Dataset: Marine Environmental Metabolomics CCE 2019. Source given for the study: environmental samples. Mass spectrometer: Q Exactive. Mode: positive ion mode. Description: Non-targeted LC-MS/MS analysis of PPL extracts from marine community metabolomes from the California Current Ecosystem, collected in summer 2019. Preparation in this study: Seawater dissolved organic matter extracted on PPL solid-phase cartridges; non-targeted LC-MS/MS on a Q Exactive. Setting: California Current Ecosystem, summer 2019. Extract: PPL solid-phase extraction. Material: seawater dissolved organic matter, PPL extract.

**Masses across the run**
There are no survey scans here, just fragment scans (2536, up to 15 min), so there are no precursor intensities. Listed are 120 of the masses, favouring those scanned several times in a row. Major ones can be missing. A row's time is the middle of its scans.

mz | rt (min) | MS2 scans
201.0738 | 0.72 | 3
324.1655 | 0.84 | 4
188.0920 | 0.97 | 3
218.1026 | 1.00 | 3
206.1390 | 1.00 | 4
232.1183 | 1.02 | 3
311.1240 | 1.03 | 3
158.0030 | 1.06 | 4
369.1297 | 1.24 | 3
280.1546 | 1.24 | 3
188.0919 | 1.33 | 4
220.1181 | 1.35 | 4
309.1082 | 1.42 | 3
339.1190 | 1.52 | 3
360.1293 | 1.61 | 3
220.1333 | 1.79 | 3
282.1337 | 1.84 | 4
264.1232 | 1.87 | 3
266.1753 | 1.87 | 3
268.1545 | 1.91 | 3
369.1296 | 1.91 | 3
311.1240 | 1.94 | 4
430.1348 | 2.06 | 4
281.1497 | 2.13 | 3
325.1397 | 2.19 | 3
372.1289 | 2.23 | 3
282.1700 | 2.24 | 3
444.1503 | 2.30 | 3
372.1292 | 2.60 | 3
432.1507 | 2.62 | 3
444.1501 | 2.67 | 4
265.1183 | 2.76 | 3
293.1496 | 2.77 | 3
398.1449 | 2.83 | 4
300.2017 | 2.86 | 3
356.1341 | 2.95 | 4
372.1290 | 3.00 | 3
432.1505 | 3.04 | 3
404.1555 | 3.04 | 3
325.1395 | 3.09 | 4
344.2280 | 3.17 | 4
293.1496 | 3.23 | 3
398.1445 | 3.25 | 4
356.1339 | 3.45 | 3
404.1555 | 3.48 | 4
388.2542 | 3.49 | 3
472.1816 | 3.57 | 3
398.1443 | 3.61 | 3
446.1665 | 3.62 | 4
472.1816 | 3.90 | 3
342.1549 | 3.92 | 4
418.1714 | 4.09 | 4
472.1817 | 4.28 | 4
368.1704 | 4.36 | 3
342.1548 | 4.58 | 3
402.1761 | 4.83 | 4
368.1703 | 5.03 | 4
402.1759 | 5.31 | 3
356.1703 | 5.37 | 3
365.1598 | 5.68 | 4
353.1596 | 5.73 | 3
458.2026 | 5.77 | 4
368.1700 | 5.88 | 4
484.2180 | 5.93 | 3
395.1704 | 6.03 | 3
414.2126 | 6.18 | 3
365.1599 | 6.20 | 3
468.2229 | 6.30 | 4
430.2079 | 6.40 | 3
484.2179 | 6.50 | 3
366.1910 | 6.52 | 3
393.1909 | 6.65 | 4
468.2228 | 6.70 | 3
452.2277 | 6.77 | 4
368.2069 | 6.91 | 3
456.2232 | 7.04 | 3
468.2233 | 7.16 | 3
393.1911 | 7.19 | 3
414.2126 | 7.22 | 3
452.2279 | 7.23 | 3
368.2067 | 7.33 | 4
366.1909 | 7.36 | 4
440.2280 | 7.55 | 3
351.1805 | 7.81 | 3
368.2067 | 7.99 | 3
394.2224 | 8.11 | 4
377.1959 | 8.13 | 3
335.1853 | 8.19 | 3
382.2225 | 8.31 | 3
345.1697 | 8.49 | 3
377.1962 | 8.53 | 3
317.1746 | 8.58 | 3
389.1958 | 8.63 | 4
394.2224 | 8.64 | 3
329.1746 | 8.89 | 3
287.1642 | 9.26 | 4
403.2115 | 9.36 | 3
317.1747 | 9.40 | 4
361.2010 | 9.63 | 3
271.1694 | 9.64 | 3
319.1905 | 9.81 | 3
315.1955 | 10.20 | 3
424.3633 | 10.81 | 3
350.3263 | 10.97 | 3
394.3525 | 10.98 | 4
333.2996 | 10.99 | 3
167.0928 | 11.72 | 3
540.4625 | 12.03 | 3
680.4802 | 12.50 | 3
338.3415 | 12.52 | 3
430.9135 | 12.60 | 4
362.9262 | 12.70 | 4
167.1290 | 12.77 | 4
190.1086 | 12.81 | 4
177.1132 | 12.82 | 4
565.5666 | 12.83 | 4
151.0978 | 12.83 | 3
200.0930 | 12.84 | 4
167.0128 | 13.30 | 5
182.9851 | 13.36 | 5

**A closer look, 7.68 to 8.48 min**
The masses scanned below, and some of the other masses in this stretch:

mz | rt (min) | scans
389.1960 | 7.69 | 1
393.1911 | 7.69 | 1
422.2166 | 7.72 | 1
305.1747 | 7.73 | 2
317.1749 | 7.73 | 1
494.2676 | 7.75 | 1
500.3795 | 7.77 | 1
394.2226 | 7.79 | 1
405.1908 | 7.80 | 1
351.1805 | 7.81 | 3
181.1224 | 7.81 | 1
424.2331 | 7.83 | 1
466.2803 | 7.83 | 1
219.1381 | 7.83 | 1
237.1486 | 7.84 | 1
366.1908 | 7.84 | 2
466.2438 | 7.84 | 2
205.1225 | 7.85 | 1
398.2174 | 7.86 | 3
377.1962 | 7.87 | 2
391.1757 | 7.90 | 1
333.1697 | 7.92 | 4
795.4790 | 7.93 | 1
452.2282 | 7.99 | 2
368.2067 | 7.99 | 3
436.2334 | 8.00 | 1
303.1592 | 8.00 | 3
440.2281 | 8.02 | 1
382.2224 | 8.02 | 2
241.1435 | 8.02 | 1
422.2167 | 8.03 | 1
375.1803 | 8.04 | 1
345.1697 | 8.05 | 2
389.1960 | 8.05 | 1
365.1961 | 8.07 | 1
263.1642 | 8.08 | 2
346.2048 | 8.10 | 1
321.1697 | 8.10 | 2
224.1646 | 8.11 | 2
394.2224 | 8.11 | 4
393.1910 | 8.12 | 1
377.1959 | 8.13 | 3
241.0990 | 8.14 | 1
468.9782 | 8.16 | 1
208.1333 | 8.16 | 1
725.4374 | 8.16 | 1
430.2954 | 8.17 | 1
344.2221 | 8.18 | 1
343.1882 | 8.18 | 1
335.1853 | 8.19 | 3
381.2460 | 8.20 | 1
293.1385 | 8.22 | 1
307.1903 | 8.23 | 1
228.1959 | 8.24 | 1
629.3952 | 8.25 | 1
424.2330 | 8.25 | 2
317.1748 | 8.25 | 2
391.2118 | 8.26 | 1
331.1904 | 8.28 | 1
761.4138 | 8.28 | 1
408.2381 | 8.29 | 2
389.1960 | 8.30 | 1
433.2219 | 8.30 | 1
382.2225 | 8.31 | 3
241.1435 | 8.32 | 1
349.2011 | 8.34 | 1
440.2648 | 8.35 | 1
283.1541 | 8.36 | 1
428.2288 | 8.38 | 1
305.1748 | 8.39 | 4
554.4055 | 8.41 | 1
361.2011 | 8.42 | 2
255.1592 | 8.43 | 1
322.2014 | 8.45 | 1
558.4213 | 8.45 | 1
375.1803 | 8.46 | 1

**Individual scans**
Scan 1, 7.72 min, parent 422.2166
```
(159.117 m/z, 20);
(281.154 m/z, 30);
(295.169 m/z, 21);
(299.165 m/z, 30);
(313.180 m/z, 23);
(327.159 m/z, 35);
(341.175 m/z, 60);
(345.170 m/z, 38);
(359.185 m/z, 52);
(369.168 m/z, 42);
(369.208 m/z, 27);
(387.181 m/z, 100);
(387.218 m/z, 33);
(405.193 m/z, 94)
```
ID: Ion C22H32NO7+, likely [M+NH4]+ of C22H28O7; structure open.

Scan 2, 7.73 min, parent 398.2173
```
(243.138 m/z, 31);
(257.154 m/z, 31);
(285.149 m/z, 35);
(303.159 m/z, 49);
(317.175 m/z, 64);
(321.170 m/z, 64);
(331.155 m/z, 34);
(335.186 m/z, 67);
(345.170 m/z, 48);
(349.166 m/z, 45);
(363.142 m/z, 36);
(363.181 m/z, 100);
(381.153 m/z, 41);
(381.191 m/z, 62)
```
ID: Ion C20H32NO7+, likely [M+NH4]+ of C20H28O7; structure open.

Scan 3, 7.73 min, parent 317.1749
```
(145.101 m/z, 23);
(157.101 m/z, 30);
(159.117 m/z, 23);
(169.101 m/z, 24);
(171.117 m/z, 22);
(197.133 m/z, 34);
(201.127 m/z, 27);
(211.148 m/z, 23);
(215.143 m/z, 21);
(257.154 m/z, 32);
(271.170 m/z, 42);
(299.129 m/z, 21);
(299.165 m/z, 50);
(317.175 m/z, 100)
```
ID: The ion is C19H25O4+.

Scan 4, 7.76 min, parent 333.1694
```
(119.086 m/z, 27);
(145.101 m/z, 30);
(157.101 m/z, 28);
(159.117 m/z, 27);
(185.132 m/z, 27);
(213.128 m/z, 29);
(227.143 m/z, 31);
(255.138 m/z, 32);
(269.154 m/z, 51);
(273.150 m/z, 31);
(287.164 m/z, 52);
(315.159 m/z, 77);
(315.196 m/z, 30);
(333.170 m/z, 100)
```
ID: The ion is C19H25O5+.

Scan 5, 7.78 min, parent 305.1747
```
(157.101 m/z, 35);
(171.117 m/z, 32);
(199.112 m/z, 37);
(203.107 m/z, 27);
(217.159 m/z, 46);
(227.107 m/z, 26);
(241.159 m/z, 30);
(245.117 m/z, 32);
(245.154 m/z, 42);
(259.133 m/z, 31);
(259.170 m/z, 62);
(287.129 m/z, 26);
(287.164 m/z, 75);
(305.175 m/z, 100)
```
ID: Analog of parthenolide (C=C1C(=O)OC2C1CCC(C)=CCCC1(C)OC21); mass difference +56.0262, +C3H4O. That gives C18H24O4 ([M+H]+). The scaffold is a hypothesis.

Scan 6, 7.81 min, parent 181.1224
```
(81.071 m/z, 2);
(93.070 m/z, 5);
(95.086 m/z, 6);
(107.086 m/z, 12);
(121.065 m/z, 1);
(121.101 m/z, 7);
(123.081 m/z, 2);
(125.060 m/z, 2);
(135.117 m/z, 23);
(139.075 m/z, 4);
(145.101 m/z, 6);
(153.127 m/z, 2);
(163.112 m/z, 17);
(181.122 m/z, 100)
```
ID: [M+H]+, C11H16O2, CC1(C)CCCC2(C)OC(=O)C=C12, Dihydroactinidiolide [level 2]

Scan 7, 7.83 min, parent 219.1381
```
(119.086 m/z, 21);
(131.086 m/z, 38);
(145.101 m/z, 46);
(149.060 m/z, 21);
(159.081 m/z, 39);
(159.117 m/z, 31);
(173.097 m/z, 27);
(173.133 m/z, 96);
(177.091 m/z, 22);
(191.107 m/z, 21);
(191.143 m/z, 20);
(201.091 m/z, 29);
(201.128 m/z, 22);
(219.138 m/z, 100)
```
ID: The ion is C14H19O2+.

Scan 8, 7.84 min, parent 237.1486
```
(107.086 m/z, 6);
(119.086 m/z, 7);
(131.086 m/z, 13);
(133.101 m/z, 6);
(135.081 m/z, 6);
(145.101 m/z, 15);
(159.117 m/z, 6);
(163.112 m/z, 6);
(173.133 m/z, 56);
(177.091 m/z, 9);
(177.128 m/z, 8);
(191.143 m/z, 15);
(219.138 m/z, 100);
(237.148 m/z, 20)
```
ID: Ion C14H21O3+, likely [M+H]+ of C14H20O3; structure open.

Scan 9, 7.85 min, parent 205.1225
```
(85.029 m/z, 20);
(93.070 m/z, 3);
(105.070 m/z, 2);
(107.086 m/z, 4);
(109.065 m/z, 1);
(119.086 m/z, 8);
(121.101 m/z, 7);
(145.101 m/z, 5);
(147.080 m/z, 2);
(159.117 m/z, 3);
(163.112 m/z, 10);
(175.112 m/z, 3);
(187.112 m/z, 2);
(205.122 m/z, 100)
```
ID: The ion is C13H17O2+.

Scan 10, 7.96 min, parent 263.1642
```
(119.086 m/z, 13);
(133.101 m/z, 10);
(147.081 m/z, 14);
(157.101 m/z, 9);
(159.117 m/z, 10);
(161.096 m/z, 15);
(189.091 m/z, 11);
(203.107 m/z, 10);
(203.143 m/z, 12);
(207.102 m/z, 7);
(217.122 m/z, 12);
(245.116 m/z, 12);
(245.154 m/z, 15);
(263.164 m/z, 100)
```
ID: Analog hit: Damsin | C=C1C(=O)OC2C1CCC(C)C1CCC(=O)C12C | [M+H]+ | delta +14.0157 | +CH2. So [M+H]+ of C16H22O3. Treat the relationship as a lead only.

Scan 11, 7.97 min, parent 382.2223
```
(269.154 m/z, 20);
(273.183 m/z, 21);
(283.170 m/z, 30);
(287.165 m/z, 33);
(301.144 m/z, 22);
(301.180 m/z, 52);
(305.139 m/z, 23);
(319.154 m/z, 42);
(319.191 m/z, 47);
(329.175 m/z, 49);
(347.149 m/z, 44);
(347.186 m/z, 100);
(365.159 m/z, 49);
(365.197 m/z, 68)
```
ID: Ion C20H32NO6+, likely [M+NH4]+ of C20H28O6; structure open.

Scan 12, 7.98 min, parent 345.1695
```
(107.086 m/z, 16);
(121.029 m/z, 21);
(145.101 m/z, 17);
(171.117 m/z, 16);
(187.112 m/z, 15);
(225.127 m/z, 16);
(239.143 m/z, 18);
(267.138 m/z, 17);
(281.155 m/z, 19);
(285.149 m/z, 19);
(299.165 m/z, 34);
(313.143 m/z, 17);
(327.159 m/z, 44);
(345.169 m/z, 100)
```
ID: The ion is C20H25O5+.

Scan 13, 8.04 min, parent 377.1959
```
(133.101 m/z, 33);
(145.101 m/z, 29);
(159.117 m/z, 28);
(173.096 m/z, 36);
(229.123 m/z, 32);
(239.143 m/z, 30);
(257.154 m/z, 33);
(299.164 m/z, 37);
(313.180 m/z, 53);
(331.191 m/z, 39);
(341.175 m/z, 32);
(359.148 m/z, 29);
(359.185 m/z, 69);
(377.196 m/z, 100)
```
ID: The ion is C21H29O6+.

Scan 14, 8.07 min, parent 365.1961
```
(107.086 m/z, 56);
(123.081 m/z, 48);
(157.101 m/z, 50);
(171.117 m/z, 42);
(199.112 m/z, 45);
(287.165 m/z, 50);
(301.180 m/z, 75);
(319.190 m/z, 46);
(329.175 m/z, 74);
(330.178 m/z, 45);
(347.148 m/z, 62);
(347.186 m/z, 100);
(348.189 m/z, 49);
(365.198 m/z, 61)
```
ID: Elutes with scan 11, and together they fit one molecule, C20H28O6, as [M+NH4]+ there and [M+H]+ here. That would make the ion C20H29O6+.

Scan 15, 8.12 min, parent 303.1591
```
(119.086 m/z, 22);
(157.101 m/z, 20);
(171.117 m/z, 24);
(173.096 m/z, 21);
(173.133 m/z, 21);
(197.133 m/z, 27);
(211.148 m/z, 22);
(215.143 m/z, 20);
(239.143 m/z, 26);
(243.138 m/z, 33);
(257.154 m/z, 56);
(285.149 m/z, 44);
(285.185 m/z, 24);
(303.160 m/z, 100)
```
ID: The ion is C18H23O4+.

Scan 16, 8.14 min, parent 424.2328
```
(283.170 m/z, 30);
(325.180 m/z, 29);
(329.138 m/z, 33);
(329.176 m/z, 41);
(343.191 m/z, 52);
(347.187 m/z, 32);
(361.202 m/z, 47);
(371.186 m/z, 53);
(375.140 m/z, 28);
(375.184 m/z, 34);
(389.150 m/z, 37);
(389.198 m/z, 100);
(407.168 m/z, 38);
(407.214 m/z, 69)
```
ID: Ion C22H34NO7+, likely [M+NH4]+ of C22H30O7; structure open.

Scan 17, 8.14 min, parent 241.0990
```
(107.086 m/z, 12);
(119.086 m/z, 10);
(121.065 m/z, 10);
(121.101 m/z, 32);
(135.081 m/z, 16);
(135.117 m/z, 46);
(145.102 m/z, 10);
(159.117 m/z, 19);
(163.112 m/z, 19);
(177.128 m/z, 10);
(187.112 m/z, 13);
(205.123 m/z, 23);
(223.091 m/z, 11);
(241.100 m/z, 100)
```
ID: The ion is C13H18ClO2+.

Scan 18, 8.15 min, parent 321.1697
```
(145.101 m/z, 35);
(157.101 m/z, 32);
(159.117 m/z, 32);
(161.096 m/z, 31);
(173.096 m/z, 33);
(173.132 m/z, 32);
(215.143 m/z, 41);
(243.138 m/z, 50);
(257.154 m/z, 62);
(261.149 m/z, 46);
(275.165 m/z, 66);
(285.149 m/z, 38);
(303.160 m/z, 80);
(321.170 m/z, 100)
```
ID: Ion C18H25O5+, likely [M+H]+ of C18H24O5; structure open.

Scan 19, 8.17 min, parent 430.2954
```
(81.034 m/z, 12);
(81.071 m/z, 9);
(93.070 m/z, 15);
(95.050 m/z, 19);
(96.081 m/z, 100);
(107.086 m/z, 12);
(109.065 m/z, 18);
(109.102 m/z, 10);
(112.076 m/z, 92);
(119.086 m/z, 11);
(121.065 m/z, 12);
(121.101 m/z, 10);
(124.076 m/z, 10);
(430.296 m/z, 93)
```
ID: The ion is C26H40NO4+.

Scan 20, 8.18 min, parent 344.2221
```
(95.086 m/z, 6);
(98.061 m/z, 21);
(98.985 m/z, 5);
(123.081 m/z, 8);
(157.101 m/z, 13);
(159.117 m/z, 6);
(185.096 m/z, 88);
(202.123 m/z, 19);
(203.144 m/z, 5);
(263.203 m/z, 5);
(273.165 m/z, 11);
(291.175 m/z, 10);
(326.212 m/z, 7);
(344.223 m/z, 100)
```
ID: The ion is C21H30NO3+.

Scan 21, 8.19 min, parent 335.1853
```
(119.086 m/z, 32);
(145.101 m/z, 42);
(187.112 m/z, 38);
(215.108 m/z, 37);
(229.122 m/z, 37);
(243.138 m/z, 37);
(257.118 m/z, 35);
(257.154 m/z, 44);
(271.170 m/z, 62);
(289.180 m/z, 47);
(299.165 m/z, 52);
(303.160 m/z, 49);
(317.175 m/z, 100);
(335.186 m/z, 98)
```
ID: The ion is C19H27O5+.

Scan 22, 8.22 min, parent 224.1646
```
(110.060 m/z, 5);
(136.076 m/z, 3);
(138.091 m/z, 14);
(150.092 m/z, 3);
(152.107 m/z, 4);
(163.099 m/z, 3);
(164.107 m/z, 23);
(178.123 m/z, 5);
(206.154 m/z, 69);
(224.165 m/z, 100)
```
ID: Ion C13H22NO2+, likely [M+H]+ of C13H21NO2; structure open.

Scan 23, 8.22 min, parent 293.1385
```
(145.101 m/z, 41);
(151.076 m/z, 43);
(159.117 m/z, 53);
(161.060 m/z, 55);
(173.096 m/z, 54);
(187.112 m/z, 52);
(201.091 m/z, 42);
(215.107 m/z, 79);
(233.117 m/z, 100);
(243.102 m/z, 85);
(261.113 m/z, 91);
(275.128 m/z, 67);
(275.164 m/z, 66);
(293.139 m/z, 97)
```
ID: The ion is C16H21O5+.

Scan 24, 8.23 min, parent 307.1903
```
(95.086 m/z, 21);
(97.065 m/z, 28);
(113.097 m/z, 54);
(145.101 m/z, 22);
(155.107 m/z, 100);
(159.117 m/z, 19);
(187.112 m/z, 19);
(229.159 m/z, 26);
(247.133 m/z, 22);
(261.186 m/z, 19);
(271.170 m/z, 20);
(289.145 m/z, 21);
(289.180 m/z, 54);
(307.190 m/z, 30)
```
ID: The ion is C18H27O4+.

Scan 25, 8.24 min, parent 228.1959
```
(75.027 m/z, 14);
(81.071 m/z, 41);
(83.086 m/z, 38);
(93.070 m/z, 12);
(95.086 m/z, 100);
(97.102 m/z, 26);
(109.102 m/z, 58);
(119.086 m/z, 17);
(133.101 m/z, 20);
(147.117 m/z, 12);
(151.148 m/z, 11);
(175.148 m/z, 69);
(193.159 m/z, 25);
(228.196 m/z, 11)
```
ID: The ion is C13H26NO2+.

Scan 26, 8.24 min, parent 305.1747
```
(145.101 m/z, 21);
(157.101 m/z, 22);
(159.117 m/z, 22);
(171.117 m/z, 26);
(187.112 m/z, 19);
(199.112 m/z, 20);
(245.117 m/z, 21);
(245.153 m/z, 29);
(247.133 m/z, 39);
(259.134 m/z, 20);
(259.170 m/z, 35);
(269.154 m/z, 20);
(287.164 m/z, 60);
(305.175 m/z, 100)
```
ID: The ion is C18H25O4+.

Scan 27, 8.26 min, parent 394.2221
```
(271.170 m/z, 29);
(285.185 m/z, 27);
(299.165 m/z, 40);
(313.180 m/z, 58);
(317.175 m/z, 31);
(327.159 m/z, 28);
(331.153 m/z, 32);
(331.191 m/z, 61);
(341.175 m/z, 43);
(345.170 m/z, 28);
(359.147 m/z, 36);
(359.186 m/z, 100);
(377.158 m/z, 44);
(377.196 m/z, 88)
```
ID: Ion C21H32NO6+, likely [M+NH4]+ of C21H28O6; structure open.

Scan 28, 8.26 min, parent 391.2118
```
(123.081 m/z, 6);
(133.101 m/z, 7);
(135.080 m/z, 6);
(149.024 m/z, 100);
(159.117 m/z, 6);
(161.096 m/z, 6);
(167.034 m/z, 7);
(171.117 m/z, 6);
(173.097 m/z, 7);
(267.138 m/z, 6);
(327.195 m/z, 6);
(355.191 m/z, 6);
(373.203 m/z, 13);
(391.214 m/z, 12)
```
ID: The ion is C22H31O6+.

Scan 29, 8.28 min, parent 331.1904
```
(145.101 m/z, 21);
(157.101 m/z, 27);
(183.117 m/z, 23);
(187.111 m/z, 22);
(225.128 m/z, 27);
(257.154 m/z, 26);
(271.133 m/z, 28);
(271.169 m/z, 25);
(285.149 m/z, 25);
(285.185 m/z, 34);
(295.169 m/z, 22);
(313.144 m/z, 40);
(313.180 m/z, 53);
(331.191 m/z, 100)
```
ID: The ion is C20H27O4+.

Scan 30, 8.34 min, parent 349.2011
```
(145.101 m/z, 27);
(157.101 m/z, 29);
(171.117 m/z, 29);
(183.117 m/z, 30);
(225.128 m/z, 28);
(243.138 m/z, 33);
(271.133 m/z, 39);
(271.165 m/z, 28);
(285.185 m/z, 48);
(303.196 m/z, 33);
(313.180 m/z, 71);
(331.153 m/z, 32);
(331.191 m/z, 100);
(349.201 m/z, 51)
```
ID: Ion C20H29O5+, likely [M+H]+ of C20H28O5; structure open.

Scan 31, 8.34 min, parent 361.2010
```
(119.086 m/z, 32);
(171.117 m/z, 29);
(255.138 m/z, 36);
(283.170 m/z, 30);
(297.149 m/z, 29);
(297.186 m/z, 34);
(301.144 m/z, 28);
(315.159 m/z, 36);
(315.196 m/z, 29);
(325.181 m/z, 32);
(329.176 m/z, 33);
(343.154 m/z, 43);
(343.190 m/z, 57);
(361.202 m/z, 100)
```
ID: The ion is C21H29O5+.

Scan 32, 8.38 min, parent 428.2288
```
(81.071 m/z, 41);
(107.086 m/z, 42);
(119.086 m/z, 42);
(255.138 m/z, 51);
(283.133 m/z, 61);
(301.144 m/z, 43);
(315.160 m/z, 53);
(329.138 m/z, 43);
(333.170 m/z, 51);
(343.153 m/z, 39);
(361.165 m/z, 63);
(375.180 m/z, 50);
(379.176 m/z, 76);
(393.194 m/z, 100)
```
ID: Ion C21H34NO8+, likely [M+NH4]+ of C21H30O8; structure open.

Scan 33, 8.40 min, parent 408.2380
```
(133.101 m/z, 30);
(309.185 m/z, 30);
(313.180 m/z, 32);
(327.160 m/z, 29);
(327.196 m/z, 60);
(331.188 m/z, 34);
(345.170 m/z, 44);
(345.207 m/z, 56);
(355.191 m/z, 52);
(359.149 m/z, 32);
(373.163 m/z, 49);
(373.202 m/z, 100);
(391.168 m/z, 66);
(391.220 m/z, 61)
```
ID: Ion C22H34NO6+, likely [M+NH4]+ of C22H30O6; structure open.

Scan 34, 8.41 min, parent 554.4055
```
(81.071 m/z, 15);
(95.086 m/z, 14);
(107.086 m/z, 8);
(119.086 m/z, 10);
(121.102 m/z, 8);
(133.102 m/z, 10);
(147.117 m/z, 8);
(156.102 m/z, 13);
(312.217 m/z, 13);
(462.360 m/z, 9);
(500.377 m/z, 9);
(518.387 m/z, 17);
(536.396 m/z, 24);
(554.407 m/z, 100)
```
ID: The ion is C31H56NO7+.

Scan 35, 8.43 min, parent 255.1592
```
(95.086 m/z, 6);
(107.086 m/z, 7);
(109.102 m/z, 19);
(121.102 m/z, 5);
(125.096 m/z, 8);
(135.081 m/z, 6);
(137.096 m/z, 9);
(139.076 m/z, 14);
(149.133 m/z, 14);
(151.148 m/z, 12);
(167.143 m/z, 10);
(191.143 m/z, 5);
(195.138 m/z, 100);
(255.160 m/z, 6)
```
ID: The ion is C14H23O4+.

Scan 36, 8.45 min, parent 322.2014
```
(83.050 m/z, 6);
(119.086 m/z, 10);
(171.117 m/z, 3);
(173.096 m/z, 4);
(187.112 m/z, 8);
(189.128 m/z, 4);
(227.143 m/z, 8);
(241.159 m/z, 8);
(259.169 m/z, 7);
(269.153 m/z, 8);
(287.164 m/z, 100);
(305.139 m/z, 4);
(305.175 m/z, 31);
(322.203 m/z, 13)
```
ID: Ion C18H28NO4+, likely [M+NH4]+ of C18H24O4; structure open.
Chance of each structure for C18H24O4 [M+NH4]+: 0.14 CC1=CC(=O)C(C)(CCC(=O)O)C2C3CC4CC12CC4(C)O3; 0.13 CC(C=CC1(O)C(C)=C(C2CC2)C(=O)CC1(C)C)=CC(=O)O; 0.06 C=CCC1=C(C)C(O)(C=CC(C)=CC(=O)O)C(C)(C)CC1=O; 0.06 CC12CCC34CC3(CC(=O)O)C(=O)CCC4C1(C)CCC2=O; 0.61 other

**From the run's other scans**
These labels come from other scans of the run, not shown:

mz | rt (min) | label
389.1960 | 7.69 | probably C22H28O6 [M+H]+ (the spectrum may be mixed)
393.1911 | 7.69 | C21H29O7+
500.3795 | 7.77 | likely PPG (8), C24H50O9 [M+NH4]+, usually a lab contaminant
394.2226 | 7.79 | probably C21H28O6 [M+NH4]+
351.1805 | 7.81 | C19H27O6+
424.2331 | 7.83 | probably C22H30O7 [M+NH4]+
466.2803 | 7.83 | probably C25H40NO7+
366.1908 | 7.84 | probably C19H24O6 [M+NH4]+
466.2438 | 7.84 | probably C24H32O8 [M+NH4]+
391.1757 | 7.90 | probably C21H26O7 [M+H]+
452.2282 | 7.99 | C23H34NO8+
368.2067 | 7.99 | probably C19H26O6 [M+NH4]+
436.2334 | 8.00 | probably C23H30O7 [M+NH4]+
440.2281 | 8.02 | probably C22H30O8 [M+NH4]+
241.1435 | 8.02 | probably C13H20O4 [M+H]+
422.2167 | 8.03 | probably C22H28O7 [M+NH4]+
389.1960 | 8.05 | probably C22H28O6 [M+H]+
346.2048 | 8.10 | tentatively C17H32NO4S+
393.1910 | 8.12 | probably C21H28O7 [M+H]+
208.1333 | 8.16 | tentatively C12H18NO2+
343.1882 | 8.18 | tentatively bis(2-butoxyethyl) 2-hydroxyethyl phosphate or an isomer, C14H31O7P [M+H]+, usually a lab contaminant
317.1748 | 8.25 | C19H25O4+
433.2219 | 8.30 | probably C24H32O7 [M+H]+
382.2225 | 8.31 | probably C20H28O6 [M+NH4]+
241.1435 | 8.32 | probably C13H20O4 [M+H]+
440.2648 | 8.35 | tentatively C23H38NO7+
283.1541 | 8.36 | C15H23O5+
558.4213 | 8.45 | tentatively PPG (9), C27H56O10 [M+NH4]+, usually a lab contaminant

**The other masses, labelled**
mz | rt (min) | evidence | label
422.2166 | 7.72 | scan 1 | probably C22H28O7 [M+NH4]+
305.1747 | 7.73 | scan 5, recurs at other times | probably C18H24O4 [M+H]+ (perhaps background, or a peak's tail)
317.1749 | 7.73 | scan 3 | C19H25O4+
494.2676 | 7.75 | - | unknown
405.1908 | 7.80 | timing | probably [M+H]+ of the molecule that gives 422.2166 (C22H28O7)
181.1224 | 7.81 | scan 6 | putatively Dihydroactinidiolide, C11H16O2 [M+H]+
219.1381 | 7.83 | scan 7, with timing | probably [M+H-H2O]+ of the molecule that gives 237.1486 (C14H20O3)
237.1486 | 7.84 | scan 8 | probably C14H20O3 [M+H]+
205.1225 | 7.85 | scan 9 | C13H17O2+
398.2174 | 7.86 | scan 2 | probably C20H28O7 [M+NH4]+
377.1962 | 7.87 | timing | probably [M+H]+ of the molecule that gives 394.2226 (C21H28O6)
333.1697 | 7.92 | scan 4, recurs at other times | C19H25O5+ (perhaps background, or a peak's tail)
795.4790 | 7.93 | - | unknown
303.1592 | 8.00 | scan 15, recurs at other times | C18H23O4+ (perhaps background, or a peak's tail)
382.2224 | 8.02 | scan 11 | probably C20H28O6 [M+NH4]+
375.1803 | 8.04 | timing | probably [M+H-H2O]+ of the molecule that gives 393.1910 (C21H28O7)
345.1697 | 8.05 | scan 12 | C20H25O5+
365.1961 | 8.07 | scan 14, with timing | probably [M+H]+ of the molecule that gives 382.2224 (C20H28O6)
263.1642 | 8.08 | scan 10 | probably C16H22O3 [M+H]+
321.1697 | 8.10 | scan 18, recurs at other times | probably C18H24O5 [M+H]+ (perhaps background, or a peak's tail)
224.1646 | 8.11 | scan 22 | probably C13H21NO2 [M+H]+
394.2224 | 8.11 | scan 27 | probably C21H28O6 [M+NH4]+
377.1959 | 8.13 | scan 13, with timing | probably [M+H]+ of the molecule that gives 394.2224 (C21H28O6)
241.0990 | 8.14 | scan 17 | C13H18ClO2+
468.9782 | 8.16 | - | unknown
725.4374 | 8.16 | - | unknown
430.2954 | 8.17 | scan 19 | C26H40NO4+
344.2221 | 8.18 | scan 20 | C21H30NO3+
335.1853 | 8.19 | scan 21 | C19H27O5+
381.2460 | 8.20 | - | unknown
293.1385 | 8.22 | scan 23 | C16H21O5+
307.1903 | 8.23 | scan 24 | C18H27O4+
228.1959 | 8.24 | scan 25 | C13H26NO2+
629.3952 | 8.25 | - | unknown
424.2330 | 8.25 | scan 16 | probably C22H30O7 [M+NH4]+
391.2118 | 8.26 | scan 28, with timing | probably [M+H]+ of the molecule that gives 408.2381 (C22H30O6)
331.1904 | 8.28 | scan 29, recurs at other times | C20H27O4+ (perhaps background, or a peak's tail)
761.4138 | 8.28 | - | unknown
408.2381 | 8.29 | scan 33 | probably C22H30O6 [M+NH4]+
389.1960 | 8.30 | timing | probably [M+H-H2O]+ of the molecule that gives 424.2330 (C22H30O7)
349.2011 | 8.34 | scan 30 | probably C20H28O5 [M+H]+
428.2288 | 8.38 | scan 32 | probably C21H30O8 [M+NH4]+
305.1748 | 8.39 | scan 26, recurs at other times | C18H25O4+ (perhaps background, or a peak's tail)
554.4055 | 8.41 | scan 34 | C31H56NO7+
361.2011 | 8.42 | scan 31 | C21H29O5+
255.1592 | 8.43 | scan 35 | C14H23O4+
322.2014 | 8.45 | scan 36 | probably C18H24O4 [M+NH4]+
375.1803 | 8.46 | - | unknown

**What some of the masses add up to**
- At 7.72 min, 2 masses probably come from one molecule, C22H28O7: 422.2166 [M+NH4]+ and 405.1908 [M+H]+.
- At 7.79 min, 2 masses probably come from one molecule, C21H28O6: 394.2226 [M+NH4]+ and 377.1962 [M+H]+.
- At 7.84 min, 2 masses probably come from one molecule, C14H20O3: 237.1486 [M+H]+ and 219.1381 [M+H-H2O]+.
- At 8.02 min, 2 masses probably come from one molecule, C20H28O6: 382.2224 [M+NH4]+ and 365.1961 [M+H]+.
- At 8.11 min, 2 masses probably come from one molecule, C21H28O6: 394.2224 [M+NH4]+ and 377.1959 [M+H]+.
- At 8.12 min, 2 masses probably come from one molecule, C21H28O7: 393.1910 [M+H]+ and 375.1803 [M+H-H2O]+.
- At 8.25 min, 2 masses probably come from one molecule, C22H30O7: 424.2330 [M+NH4]+ and 389.1960 [M+H-H2O]+.
- At 8.29 min, 2 masses probably come from one molecule, C22H30O6: 408.2381 [M+NH4]+ and 391.2118 [M+H]+.